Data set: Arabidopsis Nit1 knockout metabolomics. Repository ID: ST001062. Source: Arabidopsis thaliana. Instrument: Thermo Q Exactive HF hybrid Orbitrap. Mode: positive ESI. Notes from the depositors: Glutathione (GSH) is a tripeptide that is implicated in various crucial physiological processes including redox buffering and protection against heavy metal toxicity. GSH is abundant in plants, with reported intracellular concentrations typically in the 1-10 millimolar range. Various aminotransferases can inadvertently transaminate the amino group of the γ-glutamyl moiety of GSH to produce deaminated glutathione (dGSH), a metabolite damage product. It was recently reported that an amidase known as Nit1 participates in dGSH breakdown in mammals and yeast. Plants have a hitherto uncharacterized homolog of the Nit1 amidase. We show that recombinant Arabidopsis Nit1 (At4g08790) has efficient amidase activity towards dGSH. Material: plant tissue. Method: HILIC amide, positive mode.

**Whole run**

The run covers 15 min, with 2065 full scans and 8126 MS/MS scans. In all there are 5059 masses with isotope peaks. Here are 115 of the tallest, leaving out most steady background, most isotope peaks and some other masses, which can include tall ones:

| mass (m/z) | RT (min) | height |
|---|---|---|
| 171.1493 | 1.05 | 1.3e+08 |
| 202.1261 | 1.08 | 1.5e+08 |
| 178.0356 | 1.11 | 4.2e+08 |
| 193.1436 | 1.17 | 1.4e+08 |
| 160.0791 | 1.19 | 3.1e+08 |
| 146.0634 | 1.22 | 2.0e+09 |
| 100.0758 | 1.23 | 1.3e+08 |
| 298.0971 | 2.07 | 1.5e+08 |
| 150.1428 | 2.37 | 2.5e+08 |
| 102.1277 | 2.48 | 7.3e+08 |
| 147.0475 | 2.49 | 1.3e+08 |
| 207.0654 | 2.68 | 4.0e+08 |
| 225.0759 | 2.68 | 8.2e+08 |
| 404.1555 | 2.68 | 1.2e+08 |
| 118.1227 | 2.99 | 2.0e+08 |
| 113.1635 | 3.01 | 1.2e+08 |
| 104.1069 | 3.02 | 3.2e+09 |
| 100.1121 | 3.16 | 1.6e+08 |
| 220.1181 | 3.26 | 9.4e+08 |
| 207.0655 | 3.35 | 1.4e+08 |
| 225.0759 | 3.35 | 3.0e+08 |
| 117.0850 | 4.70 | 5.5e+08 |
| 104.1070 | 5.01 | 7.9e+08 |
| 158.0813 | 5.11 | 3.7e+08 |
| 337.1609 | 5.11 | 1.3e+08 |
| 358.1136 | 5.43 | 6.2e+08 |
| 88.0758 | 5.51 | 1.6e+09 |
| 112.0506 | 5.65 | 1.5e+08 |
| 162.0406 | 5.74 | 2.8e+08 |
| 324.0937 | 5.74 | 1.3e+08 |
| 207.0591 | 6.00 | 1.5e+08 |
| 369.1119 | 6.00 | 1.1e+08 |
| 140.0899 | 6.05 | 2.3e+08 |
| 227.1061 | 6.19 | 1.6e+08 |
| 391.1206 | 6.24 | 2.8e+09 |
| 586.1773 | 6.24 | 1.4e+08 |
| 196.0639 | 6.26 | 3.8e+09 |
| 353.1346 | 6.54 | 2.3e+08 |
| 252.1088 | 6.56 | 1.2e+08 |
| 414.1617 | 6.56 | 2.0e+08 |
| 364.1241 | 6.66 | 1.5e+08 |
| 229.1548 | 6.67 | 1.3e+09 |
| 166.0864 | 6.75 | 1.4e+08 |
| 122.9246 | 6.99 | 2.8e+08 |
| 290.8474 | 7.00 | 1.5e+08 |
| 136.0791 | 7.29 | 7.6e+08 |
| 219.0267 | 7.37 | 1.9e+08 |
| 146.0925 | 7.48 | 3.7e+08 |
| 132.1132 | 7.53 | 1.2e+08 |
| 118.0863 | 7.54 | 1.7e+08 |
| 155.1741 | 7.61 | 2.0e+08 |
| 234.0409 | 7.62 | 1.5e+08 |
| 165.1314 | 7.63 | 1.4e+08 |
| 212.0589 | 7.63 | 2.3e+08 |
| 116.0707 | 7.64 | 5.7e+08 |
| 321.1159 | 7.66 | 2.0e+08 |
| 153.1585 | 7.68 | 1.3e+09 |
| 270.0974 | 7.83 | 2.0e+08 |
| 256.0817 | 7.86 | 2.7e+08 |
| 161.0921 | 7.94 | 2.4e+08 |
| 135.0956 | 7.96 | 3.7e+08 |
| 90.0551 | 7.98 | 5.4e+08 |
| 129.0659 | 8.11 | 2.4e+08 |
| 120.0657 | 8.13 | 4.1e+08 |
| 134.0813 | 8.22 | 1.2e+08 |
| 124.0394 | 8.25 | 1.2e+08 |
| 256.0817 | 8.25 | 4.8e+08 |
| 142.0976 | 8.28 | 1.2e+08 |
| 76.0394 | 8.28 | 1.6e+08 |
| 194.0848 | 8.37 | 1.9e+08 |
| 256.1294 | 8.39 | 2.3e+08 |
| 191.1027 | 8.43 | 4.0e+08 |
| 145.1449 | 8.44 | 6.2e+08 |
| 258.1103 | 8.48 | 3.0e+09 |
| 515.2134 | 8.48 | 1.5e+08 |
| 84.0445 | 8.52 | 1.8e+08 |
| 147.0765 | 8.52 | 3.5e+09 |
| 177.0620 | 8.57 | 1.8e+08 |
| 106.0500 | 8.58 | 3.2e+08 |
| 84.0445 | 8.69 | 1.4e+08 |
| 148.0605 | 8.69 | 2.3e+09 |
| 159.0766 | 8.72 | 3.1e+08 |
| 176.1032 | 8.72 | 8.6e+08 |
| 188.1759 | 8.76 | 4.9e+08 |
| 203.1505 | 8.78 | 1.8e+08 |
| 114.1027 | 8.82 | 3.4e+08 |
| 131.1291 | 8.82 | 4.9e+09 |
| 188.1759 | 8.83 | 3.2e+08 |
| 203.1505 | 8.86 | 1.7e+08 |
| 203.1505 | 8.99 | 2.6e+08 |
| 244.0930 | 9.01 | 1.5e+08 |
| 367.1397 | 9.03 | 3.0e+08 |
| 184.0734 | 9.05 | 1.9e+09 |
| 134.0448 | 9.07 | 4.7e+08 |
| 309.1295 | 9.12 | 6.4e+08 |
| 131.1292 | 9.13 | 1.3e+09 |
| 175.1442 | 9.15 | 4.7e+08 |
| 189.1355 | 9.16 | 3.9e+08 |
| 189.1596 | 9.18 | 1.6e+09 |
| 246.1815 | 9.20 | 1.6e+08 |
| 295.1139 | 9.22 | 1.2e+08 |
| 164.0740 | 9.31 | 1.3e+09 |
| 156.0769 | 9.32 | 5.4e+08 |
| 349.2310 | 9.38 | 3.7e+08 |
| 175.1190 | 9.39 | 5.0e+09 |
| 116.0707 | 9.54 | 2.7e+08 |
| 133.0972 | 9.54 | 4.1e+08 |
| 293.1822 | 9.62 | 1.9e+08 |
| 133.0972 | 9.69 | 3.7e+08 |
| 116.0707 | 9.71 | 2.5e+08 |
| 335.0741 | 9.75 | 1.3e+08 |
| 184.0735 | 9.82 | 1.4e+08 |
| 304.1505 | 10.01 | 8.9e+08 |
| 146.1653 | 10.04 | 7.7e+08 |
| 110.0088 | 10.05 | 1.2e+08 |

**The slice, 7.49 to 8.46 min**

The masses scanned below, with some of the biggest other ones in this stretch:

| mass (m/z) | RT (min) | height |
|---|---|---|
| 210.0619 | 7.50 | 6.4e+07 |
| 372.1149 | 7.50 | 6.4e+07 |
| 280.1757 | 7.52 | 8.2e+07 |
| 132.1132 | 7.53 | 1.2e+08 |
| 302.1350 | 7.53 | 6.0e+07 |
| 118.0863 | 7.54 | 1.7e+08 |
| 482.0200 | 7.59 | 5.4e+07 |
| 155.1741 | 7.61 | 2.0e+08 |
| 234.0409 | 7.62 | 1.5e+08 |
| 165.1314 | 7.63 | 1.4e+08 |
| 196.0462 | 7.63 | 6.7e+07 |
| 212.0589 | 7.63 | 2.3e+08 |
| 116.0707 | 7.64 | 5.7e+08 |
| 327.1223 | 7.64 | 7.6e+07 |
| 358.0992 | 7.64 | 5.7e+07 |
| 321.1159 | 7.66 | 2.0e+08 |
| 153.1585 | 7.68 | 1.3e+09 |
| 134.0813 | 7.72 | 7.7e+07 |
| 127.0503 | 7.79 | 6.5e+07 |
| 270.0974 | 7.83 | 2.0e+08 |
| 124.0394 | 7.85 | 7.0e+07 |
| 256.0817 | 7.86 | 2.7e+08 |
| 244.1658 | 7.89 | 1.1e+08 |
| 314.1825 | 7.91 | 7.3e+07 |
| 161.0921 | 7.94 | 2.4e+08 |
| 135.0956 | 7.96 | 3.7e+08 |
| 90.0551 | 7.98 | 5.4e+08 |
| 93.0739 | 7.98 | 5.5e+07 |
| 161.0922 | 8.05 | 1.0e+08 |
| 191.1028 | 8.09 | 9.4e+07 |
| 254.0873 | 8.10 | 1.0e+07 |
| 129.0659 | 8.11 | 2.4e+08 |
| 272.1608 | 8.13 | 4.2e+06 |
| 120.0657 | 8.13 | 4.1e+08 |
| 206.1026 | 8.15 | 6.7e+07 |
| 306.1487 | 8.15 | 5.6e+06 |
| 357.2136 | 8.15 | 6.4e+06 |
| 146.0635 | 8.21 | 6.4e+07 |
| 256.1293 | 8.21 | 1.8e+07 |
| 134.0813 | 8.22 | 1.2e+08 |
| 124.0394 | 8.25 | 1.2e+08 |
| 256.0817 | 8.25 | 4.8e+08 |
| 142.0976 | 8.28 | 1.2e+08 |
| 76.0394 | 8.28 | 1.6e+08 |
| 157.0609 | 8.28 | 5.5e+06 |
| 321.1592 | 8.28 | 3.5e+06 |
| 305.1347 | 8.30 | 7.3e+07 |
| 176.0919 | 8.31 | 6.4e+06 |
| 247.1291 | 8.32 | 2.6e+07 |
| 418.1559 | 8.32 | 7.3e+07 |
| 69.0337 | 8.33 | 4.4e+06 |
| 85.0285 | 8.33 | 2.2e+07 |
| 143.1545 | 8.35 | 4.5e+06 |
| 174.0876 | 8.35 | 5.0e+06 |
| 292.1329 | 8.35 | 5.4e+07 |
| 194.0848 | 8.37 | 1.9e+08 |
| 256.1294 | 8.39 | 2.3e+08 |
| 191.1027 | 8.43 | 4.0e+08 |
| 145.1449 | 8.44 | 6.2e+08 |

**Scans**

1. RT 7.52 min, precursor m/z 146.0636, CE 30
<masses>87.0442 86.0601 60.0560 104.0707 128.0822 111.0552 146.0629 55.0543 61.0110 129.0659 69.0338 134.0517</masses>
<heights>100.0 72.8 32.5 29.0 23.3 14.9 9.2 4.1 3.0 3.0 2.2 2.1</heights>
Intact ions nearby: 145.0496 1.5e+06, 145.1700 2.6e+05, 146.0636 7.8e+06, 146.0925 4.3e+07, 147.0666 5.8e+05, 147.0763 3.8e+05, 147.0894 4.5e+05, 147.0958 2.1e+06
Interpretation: Ion formula probably C6H12NOS+. A better scan would help confirm this. The spectrum may be mixed.

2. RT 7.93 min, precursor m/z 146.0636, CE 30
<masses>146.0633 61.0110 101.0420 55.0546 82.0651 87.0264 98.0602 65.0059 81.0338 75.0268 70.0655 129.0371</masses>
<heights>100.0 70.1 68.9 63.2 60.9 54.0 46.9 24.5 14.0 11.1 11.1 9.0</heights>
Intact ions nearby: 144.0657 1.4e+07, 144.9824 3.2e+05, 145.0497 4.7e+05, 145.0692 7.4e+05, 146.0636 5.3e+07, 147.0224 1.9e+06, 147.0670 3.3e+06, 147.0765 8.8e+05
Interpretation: Composition C6H12NOS+; not identified further. Estimated probability 1.00. Likely class: Sulfoxides.
Fragment ions: 146.0633 = C6H12NOS+ precursor; 129.0371 = C6H9OS+ (loss of NH3); 101.0420 = C5H9S+ (loss of CH3NO); 98.0602 = C5H8NO+ (loss of CH4S); 87.0264 = C4H7S+ (loss of C2H5NO); 82.0651 = C5H8N+ (loss of CH4OS); 81.0338 = C5H5O+; 75.0268 = C3H7S+ (loss of C3H5NO); 70.0655 = C4H8N+ (loss of C2H4OS); 65.0059 = CH5OS+ (loss of C5H7N); 61.0110 = C2H5S+ (loss of C4H7NO); 55.0546 = C4H7+ (loss of C2H5NOS)

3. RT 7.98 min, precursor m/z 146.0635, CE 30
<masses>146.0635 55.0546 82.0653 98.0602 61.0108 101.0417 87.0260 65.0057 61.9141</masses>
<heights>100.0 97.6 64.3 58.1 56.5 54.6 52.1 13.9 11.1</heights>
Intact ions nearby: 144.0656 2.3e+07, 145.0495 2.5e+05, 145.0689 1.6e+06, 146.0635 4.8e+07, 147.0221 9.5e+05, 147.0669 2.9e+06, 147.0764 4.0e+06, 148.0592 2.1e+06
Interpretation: Composition C6H12NOS+; not identified further. Estimated probability 1.00. Likely class: Sulfoxides.
Fragment ions: 146.0635 = C6H12NOS+ precursor; 101.0417 = C5H9S+ (loss of CH3NO); 98.0602 = C5H8NO+ (loss of CH4S); 87.0260 = C4H7S+ (loss of C2H5NO); 82.0653 = C5H8N+ (loss of CH4OS); 65.0057 = CH5OS+ (loss of C5H7N); 61.0108 = C2H5S+ (loss of C4H7NO); 55.0546 = C4H7+ (loss of C2H5NOS)

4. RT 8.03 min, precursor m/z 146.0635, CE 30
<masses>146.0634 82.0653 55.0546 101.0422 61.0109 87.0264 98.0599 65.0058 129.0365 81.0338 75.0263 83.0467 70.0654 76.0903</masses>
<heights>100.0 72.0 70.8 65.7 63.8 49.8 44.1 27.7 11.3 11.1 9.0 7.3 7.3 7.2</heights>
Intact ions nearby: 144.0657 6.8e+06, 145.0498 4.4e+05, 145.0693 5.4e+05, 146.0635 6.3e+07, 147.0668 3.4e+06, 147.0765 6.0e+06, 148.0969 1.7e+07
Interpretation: Composition C6H12NOS+; not identified further. Estimated probability 1.00. Likely class: Sulfoxides.
Fragment ions: 146.0634 = C6H12NOS+ precursor; 129.0365 = C6H9OS+ (loss of NH3); 101.0422 = C5H9S+ (loss of CH3NO); 98.0599 = C5H8NO+ (loss of CH4S); 87.0264 = C4H7S+ (loss of C2H5NO); 82.0653 = C5H8N+ (loss of CH4OS); 81.0338 = C5H5O+; 75.0263 = C3H7S+ (loss of C3H5NO); 70.0654 = C4H8N+ (loss of C2H4OS); 65.0058 = CH5OS+ (loss of C5H7N); 61.0109 = C2H5S+ (loss of C4H7NO); 55.0546 = C4H7+ (loss of C2H5NOS)

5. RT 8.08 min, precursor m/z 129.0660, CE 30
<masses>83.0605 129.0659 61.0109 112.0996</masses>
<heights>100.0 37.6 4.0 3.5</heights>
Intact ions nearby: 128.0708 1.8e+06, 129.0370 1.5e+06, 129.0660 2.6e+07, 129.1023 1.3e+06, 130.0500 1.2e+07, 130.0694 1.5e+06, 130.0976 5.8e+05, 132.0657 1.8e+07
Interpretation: Likely formula C5H8N2O2 ([M+H]+, ion C5H9N2O2+). Estimated probability 0.96. Likely class: Carboxylic acids and derivatives.
Fragment ions: 129.0659 = C5H9N2O2+ precursor; 83.0605 = C4H7N2+ (loss of CH2O2)
Ranked candidates for C5H8N2O2 [M+H]+: 3-methyl-4,5-dihydro-1H-pyrazole-5-carboxylic acid, CC1=NNC(C(=O)O)C1 (0.05); 2-Amino-4-cyanobutanoic acid, N#CCCC(N)C(=O)O (0.05); 2-methyl-4,5-dihydro-1H-imidazole-5-carboxylic acid, CC1=NCC(C(=O)O)N1 (0.05); 1,4,5,6-tetrahydropyridazine-6-carboxylic acid, O=C(O)C1CCC=NN1 (0.04); not listed (0.81)

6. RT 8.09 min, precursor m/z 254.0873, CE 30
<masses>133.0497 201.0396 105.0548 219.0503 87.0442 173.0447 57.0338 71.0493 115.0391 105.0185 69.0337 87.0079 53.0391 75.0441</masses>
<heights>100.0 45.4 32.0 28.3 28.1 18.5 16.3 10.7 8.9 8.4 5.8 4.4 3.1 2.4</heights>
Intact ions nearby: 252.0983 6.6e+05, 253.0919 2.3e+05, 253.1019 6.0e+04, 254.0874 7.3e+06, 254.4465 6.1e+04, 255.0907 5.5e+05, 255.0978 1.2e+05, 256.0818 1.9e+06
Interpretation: Likely formula C8H12O8 ([M+NH4]+, ion C8H16NO8+). Estimated probability 1.00. Likely class: Carboxylic acids and derivatives.
Fragment ions: 219.0503 = C8H11O7+ (loss of H2O + NH3); 201.0396 = C8H9O6+ (loss of 2 H2O + NH3); 173.0447 = C7H9O5+; 133.0497 = C5H9O4+; 115.0391 = C5H7O3+; 105.0548 = C4H9O3+; 105.0185 = C3H5O4+; 87.0442 = C4H7O2+; 87.0079 = C3H3O3+; 71.0493 = C4H7O+; 69.0337 = C4H5O+; 57.0338 = C3H5O+

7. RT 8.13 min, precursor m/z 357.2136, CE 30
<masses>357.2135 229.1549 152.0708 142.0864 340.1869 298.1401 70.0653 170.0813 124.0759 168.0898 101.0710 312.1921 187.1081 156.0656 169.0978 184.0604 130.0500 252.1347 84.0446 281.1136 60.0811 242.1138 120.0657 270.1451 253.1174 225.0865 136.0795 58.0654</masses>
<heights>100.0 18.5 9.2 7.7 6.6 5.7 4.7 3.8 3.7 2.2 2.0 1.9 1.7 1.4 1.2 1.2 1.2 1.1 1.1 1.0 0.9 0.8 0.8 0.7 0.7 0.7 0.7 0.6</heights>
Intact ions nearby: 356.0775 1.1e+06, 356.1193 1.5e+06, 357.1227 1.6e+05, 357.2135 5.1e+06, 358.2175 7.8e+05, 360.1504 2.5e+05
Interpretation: Ion formula probably C16H29N4O5+. Estimated probability 0.87. Likely class: Carboxylic acids and derivatives.
Fragment ions: 357.2135 = C16H29N4O5+ precursor; 340.1869 = C16H26N3O5+ (loss of NH3); 312.1921 = C15H26N3O4+ (loss of CH3NO); 298.1401 = C13H20N3O5+ (loss of C3H9N); 252.1347 = C12H18N3O3+; 242.1138 = C10H16N3O4+; 229.1549 = C11H21N2O3+; 187.1081 = C8H15N2O3+; 184.0604 = C8H10NO4+; 170.0813 = C8H12NO3+; 169.0978 = C8H13N2O2+; 168.0898 = C8H12N2O2+•; 156.0656 = C7H10NO3+; 152.0708 = C8H10NO2+; 142.0864 = C7H12NO2+; 130.0500 = C5H8NO3+; 124.0759 = C7H10NO+; 120.0657 = C4H10NO3+; 101.0710 = C4H9N2O+; 84.0446 = C4H6NO+; 70.0653 = C4H8N+; 60.0811 = C3H10N+

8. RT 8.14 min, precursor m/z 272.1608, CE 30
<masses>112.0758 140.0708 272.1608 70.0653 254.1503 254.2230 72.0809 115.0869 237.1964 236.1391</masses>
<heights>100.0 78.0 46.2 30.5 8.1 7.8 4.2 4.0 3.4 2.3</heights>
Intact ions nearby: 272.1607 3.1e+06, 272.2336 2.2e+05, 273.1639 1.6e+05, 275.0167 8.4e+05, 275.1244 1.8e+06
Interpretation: Likely formula C12H21N3O4 ([M+H]+, ion C12H22N3O4+). Estimated probability 0.72. Likely class: Carboxylic acids and derivatives.
Fragment ions: 272.1608 = C12H22N3O4+ precursor; 254.1503 = C12H20N3O3+ (loss of H2O); 140.0708 = C7H10NO2+; 115.0869 = C5H11N2O+; 112.0758 = C6H10NO+; 72.0809 = C4H10N+; 70.0653 = C4H8N+

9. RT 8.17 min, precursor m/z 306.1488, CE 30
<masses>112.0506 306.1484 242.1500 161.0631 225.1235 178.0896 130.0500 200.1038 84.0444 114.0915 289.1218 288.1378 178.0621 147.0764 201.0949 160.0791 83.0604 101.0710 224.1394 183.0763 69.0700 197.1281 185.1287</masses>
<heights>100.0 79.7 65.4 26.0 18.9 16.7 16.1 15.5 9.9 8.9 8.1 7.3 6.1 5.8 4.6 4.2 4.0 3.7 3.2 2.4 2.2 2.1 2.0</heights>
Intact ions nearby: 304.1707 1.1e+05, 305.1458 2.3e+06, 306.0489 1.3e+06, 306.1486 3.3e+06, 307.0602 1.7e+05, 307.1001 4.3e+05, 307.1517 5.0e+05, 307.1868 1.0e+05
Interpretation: [M+H]+ of C11H20N4O6; best candidate, uncertain: Nopaline, N=C(N)NCCCC(NC(CCC(=O)O)C(=O)O)C(=O)O. Estimated probability 0.55. Likely class: Carboxylic acids and derivatives. The selected precursor is its M+1 isotope peak.

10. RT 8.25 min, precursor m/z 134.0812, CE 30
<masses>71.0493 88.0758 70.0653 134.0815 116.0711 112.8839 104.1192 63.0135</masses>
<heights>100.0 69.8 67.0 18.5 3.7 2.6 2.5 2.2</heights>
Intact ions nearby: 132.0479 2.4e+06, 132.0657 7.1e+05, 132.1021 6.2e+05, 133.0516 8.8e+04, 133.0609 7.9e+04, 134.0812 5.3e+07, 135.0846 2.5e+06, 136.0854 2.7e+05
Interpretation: [M+H]+ of C5H11NO3, probably NC(CCCO)C(=O)O. Estimated probability 0.74. Likely class: Carboxylic acids and derivatives.
Fragment ions: 134.0815 = C5H12NO3+ precursor; 88.0758 = C4H10NO+ (loss of CH2O2); 71.0493 = C4H7O+ (loss of CH5NO2); 70.0653 = C4H8N+ (loss of CH2O2 + H2O)
Ranked candidates for C5H11NO3 [M+H]+: NC(CCCO)C(=O)O (0.74); not listed (0.26)

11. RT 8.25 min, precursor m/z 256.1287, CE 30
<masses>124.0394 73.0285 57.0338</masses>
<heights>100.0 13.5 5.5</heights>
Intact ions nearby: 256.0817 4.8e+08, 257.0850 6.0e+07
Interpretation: Composition C11H18N3O4+; not identified further. Estimated probability 0.94. Likely class: Carboxylic acids and derivatives. A better scan would help confirm this. The spectrum may be mixed.
Fragment ions: 124.0394 = C6H6NO2+; 73.0285 = C3H5O2+; 57.0338 = C3H5O+

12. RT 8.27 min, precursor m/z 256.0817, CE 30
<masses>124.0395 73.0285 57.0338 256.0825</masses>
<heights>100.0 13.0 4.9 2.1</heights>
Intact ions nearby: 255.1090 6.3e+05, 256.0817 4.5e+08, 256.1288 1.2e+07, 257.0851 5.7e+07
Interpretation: [M]+ of C11H14NO6, probably ribosylnicotinic acid, O=C([O-])c1ccc[n+](C2OC(CO)C(O)C2O)c1. Estimated probability 0.82. Likely class: Organooxygen compounds.
Fragment ions: 256.0825 = C11H14NO6+ precursor; 124.0395 = C6H6NO2+ (piece *[n+]1cccc(C(=O)[O-])c1); 73.0285 = C3H5O2+; 57.0338 = C3H5O+
Ranked candidates for C11H13NO6 [M]+: ribosylnicotinic acid, O=C([O-])c1ccc[n+](C2OC(CO)C(O)C2O)c1 (0.82); not listed (0.18)

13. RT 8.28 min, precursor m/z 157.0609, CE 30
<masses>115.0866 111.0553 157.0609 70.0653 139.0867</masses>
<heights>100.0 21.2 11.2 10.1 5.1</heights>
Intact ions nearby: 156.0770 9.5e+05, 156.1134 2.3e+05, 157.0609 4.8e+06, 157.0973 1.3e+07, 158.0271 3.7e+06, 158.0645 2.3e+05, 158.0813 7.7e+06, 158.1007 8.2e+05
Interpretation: Composition C6H9N2O3+; not identified further. Much of the strong signal is not assigned to this ion. The spectrum may be mixed.

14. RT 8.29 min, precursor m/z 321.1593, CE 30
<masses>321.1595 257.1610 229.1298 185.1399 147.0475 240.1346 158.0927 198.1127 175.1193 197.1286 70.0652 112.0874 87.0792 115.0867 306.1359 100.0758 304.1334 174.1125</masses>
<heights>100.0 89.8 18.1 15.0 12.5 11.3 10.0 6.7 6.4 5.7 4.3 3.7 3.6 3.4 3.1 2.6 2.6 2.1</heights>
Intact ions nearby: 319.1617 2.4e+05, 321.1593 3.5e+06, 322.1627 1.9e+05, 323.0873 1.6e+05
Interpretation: Formula candidates: C12H25N4O4S+ 0.78. If right, neutral C12H24N4O4S, [M+H]+. If C12H25N4O4S+: fragment formulas: 257.1610 C11H21N4O3+, 240.1346 C11H18N3O3+, 229.1298 C9H17N4O3+, 198.1127 C10H16NO3+, 197.1286 C10H17N2O2+, 185.1399 C8H17N4O+, 175.1193 C6H15N4O2+, 158.0927 C6H12N3O2+, 147.0475 C6H11O2S+, 112.0874 C5H10N3+, 70.0652 C4H8N+.

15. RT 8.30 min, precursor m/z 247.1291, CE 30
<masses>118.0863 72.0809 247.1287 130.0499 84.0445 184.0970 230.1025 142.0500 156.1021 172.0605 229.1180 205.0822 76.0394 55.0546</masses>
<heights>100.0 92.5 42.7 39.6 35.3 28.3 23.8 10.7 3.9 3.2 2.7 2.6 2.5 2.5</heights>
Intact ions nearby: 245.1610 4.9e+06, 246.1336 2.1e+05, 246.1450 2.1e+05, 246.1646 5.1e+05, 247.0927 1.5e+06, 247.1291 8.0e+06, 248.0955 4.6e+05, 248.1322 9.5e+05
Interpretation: [M+H]+ of C10H18N2O5, probably gamma-glutamylvaline, CC(C)C(NC(=O)CCC(N)C(=O)O)C(=O)O. Estimated probability 0.70. Likely class: Carboxylic acids and derivatives.
Fragment ions: 247.1287 = C10H19N2O5+ precursor; 230.1025 = C10H16NO5+ (loss of NH3); 184.0970 = C9H14NO3+ (loss of CH5NO2); 142.0500 = C6H8NO3+; 130.0499 = C5H8NO3+ (piece *C(=O)CCC(N)C(=O)O); 118.0863 = C5H12NO2+ (piece *NC(C(=O)O)C(C)C); 84.0445 = C4H6NO+; 72.0809 = C4H10N+ valine immonium
Ranked candidates for C10H18N2O5 [M+H]+: gamma-glutamylvaline, CC(C)C(NC(=O)CCC(N)C(=O)O)C(=O)O (0.70); 2-amino-5-[[(1S)-1-carboxybutyl]amino]-5-oxopentanoic acid, CCCC(NC(=O)CCC(N)C(=O)O)C(=O)O (0.04); not listed (0.26)

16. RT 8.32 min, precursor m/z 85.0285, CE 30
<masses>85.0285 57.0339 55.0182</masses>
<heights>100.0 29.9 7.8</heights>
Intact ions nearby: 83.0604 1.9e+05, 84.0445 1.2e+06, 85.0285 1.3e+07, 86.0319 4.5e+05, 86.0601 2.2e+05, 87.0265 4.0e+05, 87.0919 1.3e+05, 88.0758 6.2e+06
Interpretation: Likely formula C4H4O2 ([M+H]+, ion C4H5O2+). Estimated probability 0.86.
Fragment ions: 85.0285 = C4H5O2+ precursor; 57.0339 = C3H5O+ (loss of CO); 55.0182 = C3H3O+ (loss of CH2O)
Ranked candidates for C4H6O3 [M+H-H2O]+: T-HCA, O=C(O)C=CCO (0.11); not listed (0.89)

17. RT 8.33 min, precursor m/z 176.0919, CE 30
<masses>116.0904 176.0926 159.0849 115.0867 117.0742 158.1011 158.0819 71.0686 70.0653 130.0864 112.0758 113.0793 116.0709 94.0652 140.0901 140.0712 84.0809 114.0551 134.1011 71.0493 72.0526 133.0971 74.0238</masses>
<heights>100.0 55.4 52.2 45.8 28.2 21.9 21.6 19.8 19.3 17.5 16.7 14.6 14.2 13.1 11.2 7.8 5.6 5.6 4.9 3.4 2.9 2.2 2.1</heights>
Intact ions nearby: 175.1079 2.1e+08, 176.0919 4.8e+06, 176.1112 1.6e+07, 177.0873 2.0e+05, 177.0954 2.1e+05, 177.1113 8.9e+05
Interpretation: Likely formula C7H13NO4 ([M+H]+, ion C7H14NO4+). The spectrum may be mixed.

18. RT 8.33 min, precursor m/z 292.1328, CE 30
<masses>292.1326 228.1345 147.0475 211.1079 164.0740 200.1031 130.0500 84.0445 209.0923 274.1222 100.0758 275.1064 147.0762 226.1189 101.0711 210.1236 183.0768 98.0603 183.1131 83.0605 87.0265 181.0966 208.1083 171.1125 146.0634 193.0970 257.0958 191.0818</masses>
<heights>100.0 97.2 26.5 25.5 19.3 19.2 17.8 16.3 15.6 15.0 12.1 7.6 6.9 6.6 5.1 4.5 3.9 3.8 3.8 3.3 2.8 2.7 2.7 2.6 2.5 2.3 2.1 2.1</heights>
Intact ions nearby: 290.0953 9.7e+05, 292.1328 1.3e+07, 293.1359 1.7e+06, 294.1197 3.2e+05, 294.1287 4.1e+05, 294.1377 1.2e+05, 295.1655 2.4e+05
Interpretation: Likely formula C11H21N3O4S ([M+H]+, ion C11H22N3O4S+). Estimated probability 0.85. Likely class: Carboxylic acids and derivatives.
Fragment ions: 292.1326 = C11H22N3O4S+ precursor; 275.1064 = C11H19N2O4S+ (loss of NH3); 274.1222 = C11H20N3O3S+ (loss of H2O); 228.1345 = C10H18N3O3+ (loss of CH4OS); 226.1189 = C10H16N3O3+; 211.1079 = C10H15N2O3+; 210.1236 = C10H16N3O2+; 209.0923 = C10H13N2O3+; 200.1031 = C8H14N3O3+ (loss of C3H8OS); 183.0768 = C8H11N2O3+; 164.0740 = C6H14NO2S+; 147.0762 = C5H11N2O3+; 147.0475 = C6H11O2S+; 130.0500 = C5H8NO3+; 101.0711 = C4H9N2O+; 100.0758 = C5H10NO+; 84.0445 = C4H6NO+

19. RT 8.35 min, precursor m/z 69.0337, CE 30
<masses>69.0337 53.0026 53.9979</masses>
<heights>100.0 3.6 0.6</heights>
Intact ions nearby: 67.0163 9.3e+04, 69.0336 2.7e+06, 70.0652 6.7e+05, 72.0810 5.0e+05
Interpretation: Ion formula probably C4H5O+. May be an in-source fragment. Estimated probability 0.87.
Fragment ions: 69.0337 = C4H5O+ precursor; 53.0026 = C3HO+ (loss of CH4)

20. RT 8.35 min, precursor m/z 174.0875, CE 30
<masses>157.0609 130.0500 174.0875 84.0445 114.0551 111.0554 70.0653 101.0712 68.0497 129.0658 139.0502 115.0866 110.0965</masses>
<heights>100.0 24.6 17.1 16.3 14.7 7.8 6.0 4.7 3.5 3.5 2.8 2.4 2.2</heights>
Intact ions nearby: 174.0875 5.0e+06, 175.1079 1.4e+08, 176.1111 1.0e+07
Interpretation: Likely formula C6H11N3O3 ([M+H]+, ion C6H12N3O3+). Estimated probability 0.71. Likely class: Carboxylic acids and derivatives.
Fragment ions: 174.0875 = C6H12N3O3+ precursor; 157.0609 = C6H9N2O3+ (loss of NH3); 130.0500 = C5H8NO3+ (loss of CH4N2); 114.0551 = C5H8NO2+ (loss of CH4N2O); 111.0554 = C5H7N2O+ (loss of CH5NO2); 101.0712 = C4H9N2O+ (loss of C2H3NO2); 84.0445 = C4H6NO+ (loss of C2H6N2O2); 70.0653 = C4H8N+

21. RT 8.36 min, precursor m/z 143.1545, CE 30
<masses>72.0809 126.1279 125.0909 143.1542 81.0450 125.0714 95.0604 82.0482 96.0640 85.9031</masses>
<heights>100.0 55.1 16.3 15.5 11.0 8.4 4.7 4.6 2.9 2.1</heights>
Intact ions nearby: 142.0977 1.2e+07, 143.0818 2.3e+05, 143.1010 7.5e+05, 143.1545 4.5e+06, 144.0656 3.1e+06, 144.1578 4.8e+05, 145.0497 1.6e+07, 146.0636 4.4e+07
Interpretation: Composition C8H19N2+; not identified further. Estimated probability 1.00.
Fragment ions: 143.1542 = C8H19N2+ precursor; 126.1279 = C8H16N+ (loss of NH3); 72.0809 = C4H10N+ (loss of C4H9N)

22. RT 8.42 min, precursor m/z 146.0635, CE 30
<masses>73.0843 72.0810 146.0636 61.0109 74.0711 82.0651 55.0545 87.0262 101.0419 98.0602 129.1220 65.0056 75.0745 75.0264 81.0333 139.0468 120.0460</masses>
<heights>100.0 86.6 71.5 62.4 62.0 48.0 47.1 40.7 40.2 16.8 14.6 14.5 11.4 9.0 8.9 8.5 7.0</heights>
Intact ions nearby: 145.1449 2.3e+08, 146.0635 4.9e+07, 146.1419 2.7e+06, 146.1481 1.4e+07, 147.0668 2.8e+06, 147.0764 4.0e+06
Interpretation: Composition C6H12NOS+; not identified further. Estimated probability 0.91. Likely class: Sulfoxides.
Fragment ions: 146.0636 = C6H12NOS+ precursor; 101.0419 = C5H9S+ (loss of CH3NO); 98.0602 = C5H8NO+ (loss of CH4S); 87.0262 = C4H7S+ (loss of C2H5NO); 82.0651 = C5H8N+ (loss of CH4OS); 81.0333 = C5H5O+; 75.0264 = C3H7S+ (loss of C3H5NO); 72.0810 = C4H10N+ (loss of C2H2OS); 65.0056 = CH5OS+ (loss of C5H7N); 61.0109 = C2H5S+ (loss of C4H7NO); 55.0545 = C4H7+ (loss of C2H5NOS)

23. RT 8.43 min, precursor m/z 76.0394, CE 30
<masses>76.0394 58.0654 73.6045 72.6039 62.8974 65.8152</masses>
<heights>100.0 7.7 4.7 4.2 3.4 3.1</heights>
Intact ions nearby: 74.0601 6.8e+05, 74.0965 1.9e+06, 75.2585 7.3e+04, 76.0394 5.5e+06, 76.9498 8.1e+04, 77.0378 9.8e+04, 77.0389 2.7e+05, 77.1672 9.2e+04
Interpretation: Ion formula probably C2H6NO2+. A better scan would help confirm this.

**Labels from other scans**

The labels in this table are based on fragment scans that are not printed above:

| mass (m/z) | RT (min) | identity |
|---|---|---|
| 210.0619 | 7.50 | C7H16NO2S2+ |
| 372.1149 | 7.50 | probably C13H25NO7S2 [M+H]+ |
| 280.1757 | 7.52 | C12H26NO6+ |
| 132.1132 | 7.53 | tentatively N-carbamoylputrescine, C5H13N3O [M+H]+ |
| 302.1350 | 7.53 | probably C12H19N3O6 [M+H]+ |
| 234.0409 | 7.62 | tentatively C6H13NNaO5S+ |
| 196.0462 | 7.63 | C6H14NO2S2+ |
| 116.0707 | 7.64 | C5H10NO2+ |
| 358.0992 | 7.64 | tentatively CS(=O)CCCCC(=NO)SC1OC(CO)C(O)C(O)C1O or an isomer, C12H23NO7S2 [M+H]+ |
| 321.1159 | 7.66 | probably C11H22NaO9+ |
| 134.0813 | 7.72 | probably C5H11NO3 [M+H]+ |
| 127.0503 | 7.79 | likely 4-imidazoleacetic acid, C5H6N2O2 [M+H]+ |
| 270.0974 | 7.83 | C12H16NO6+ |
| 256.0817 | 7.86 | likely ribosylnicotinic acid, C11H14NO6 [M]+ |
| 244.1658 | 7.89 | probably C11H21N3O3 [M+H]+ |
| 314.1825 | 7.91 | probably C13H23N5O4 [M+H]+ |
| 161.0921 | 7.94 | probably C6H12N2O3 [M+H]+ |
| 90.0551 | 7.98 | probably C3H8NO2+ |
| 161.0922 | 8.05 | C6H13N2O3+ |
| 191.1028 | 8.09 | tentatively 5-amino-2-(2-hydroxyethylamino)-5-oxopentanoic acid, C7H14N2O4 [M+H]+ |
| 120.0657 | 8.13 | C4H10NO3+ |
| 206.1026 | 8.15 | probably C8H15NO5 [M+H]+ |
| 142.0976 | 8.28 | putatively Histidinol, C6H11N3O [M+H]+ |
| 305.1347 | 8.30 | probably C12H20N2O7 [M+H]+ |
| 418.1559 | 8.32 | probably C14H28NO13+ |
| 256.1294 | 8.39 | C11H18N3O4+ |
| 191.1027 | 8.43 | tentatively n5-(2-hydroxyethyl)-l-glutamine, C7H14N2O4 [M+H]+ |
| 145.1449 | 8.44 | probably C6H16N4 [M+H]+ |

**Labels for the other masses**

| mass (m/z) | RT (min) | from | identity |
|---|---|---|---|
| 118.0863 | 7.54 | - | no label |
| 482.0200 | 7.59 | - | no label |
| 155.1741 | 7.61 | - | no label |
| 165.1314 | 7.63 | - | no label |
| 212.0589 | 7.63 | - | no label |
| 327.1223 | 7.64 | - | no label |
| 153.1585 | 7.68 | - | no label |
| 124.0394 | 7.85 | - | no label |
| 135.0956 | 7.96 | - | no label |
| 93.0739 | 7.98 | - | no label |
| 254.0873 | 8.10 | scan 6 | probably C8H12O8 [M+NH4]+ |
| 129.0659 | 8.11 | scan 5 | probably C5H8N2O2 [M+H]+ |
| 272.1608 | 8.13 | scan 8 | probably C12H21N3O4 [M+H]+ |
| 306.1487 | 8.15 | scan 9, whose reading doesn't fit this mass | no label |
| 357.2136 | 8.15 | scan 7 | tentatively C16H29N4O5+ |
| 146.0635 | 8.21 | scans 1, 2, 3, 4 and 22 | tentatively C6H12NOS+ (the spectrum may be mixed) |
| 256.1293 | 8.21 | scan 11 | probably C11H18N3O4+ (the spectrum may be mixed) |
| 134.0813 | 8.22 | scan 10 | likely NC(CCCO)C(=O)O, C5H11NO3 [M+H]+ |
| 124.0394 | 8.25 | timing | probably an in-source fragment of the molecule that gives 256.0817 (likely ribosylnicotinic acid) |
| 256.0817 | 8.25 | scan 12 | likely ribosylnicotinic acid, C11H14NO6 [M]+ |
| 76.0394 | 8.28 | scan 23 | tentatively C2H6NO2+ |
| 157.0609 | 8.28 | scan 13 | probably C6H9N2O3+ (the spectrum may be mixed) |
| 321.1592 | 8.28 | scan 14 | no label |
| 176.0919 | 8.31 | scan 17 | probably C7H13NO4 [M+H]+ (the spectrum may be mixed) |
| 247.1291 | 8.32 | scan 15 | likely gamma-glutamylvaline, C10H18N2O5 [M+H]+ |
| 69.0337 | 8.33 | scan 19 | tentatively C4H5O+ |
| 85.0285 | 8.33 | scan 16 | probably C4H4O2 [M+H]+ |
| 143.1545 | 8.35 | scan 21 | C8H19N2+ |
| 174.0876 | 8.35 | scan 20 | probably C6H11N3O3 [M+H]+ |
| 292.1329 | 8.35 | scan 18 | probably C11H21N3O4S [M+H]+ |
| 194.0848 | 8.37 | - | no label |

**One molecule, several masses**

- At 8.25 min, 2 masses probably come from one molecule, likely ribosylnicotinic acid (C11H14NO6): 256.0817 [M]+ and 124.0394 fragment.